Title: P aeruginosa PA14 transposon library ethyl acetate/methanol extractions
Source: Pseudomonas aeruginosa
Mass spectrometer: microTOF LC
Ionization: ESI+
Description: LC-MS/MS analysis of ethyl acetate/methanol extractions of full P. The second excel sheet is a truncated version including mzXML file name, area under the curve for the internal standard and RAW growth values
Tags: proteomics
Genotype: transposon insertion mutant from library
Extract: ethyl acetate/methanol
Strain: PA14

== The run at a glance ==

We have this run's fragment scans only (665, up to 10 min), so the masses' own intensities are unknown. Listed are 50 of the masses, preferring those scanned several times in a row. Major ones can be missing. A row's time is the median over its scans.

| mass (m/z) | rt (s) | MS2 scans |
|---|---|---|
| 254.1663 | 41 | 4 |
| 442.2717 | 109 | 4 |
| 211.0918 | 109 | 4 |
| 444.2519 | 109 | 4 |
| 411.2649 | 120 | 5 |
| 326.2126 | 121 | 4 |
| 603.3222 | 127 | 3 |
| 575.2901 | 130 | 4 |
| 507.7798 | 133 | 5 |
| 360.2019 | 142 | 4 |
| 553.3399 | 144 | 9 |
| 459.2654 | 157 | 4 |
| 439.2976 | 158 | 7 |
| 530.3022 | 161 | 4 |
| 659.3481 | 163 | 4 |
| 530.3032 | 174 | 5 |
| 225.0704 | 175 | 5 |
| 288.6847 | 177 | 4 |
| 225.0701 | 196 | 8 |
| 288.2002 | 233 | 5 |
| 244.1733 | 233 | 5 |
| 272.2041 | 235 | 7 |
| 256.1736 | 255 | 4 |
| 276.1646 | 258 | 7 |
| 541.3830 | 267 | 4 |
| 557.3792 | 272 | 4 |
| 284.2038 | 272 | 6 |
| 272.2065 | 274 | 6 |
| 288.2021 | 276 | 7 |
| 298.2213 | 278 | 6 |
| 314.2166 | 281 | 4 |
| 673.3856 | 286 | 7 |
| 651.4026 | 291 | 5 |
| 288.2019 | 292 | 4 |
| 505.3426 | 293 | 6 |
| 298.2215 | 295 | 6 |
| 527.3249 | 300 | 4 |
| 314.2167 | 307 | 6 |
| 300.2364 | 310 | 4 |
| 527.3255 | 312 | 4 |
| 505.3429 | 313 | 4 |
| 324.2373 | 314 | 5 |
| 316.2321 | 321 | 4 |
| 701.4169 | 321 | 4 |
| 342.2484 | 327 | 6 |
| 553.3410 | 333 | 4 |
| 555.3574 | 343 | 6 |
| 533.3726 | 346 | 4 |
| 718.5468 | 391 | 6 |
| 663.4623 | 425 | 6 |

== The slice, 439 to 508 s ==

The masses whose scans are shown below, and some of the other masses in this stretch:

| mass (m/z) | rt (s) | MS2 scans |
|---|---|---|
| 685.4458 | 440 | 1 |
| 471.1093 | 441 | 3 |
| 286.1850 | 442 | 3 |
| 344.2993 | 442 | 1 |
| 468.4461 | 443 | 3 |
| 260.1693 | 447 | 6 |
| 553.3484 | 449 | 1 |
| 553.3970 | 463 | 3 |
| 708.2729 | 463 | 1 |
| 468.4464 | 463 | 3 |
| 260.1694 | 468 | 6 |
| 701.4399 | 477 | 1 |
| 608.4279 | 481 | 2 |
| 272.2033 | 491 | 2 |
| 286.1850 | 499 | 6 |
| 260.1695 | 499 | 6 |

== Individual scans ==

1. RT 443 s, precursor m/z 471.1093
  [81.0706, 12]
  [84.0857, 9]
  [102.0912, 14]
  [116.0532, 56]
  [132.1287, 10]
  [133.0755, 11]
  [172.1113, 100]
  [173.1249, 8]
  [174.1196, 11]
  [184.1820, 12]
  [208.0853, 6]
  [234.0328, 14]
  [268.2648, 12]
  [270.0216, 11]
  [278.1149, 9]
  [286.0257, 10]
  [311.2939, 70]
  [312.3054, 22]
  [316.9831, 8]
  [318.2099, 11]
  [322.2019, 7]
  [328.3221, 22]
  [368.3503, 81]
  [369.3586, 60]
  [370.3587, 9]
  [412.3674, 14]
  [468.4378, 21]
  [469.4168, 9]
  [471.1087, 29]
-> Best ion formula, uncertain: C26H16N4NaO4+. Another ion of the same compound would help confirm this. Much of the strong signal is not assigned to this ion.

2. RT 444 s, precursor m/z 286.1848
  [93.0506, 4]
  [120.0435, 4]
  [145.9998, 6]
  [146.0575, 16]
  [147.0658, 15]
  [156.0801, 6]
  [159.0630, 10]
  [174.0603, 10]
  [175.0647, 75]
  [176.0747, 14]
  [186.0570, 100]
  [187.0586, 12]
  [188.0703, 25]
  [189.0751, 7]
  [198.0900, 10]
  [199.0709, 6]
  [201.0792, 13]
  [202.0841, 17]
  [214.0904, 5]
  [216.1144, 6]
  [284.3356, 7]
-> Best ion formula, uncertain: C18H24NO2+.
Structure candidates for C18H23NO2 [M+H]+, most likely first:
- 1-hydroxy-2-(non-1-en-1-yl)quinolin-4-one, CCCCCCCC=Cc1cc(=O)c2ccccc2n1O: 12%
- other: 88%

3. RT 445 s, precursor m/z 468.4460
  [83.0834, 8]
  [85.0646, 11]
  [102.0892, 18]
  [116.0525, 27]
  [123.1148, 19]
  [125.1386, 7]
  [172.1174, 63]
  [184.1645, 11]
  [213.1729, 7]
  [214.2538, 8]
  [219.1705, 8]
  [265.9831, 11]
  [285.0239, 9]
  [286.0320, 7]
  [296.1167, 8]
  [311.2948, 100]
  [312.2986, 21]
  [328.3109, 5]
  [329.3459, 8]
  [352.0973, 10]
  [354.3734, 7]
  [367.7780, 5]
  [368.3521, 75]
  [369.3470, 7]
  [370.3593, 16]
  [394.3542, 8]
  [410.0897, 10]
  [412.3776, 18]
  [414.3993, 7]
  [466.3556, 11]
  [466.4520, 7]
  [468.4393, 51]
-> Best ion formula, uncertain: C29H58NO3+. This scan alone may not settle the call.

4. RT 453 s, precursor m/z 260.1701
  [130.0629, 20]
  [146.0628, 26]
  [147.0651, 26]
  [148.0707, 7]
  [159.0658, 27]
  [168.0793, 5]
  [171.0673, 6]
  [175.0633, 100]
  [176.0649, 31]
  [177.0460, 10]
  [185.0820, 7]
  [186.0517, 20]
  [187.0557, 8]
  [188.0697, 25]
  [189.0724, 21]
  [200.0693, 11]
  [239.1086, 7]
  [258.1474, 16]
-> Reads as calcium adduct ion (CaC15H26N+). This scan alone may not settle the call.

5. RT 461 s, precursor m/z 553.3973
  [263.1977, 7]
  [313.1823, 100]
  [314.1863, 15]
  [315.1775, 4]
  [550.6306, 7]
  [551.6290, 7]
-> Ion C30H58NaO5S+, likely [M+Na]+ of C30H58O5S; structure open.
Structure candidates for C30H58O5S [M+Na]+, most likely first:
- Didodecyl 3,3'-sulphinylbispropionate, CCCCCCCCCCCCOC(=O)CC[S+]([O-])CCC(=O)OCCCCCCCCCCCC: 37%
- other: 63%

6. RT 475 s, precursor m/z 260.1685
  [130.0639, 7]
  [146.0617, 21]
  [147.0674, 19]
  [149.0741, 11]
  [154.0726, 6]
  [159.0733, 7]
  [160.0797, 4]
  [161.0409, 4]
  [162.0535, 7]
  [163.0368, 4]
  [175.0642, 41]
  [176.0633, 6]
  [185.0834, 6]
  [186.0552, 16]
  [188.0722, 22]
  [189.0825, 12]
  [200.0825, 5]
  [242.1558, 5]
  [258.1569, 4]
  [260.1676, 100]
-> Assigned ions: 188.0722 C11H10NO2+, 162.0535 C9H8NO2+, 146.0617 C9H8NO+. [M+H]+ of C16H21NO2; best candidate, uncertain: 2-heptyl-3-hydroxy-4(1H)-Quinolone, CCCCCCCc1nc2ccccc2c(O)c1O.
Structure candidates for C16H21NO2 [M+H]+, most likely first:
- 2-heptyl-3-hydroxy-4(1H)-Quinolone, CCCCCCCc1nc2ccccc2c(O)c1O: 52%
- other: 48%

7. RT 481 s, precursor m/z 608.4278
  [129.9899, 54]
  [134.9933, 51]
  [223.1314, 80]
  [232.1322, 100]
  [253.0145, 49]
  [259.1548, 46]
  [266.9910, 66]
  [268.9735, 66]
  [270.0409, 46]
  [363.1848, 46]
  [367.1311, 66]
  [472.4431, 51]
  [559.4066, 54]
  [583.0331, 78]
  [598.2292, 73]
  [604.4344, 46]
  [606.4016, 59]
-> Best ion formula, uncertain: C31H63NO8P+. This scan alone may not settle the call.

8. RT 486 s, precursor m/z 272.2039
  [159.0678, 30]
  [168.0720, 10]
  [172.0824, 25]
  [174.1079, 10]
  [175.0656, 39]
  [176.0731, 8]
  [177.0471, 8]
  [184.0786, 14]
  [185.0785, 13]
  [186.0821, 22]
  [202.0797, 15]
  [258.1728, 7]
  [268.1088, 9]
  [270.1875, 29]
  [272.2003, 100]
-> Best ion formula, uncertain: C18H26NO+. This scan alone may not settle the call.

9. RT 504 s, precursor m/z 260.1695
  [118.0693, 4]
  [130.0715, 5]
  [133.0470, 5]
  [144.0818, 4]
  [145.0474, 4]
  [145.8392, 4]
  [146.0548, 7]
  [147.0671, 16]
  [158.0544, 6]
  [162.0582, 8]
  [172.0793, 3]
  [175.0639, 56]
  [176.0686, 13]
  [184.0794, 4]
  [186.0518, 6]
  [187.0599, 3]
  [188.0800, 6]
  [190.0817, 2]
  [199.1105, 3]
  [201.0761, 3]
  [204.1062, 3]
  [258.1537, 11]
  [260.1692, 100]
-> Reads as calcium adduct ion (CaC15H26N+). This scan alone may not settle the call.

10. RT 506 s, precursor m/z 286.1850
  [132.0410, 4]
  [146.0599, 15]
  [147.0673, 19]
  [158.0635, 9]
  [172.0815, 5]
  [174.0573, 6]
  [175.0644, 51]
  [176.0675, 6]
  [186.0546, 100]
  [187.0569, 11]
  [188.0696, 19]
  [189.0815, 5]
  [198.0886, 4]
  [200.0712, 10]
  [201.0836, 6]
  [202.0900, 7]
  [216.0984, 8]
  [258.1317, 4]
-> Reads as calcium adduct ion (CaC15H29NNa+).

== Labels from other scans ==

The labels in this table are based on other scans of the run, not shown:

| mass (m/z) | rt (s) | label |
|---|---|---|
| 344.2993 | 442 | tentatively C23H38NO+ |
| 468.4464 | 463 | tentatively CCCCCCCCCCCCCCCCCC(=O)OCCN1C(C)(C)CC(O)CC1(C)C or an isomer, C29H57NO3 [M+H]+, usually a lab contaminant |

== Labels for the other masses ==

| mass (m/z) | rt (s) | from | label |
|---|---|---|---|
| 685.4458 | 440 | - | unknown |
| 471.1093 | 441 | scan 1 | tentatively C26H16N4NaO4+ (the spectrum may be mixed) |
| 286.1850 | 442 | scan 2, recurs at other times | tentatively C18H24NO2+ (perhaps background, or a peak's tail) |
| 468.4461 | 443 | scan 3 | tentatively C29H58NO3+ |
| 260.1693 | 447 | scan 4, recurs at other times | probably a calcium adduct ion (perhaps background, or a peak's tail) |
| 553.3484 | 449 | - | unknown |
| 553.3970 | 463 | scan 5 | probably C30H58O5S [M+Na]+ |
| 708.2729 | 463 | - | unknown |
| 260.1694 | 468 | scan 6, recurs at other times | tentatively 2-heptyl-3-hydroxy-4(1H)-Quinolone, C16H21NO2 [M+H]+ (perhaps background, or a peak's tail) |
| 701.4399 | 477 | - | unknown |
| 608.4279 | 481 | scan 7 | tentatively C31H63NO8P+ |
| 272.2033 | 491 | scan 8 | tentatively C18H26NO+ |
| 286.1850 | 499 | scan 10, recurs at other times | probably a calcium adduct ion (perhaps background, or a peak's tail) |
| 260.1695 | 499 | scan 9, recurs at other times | probably a calcium adduct ion (perhaps background, or a peak's tail) |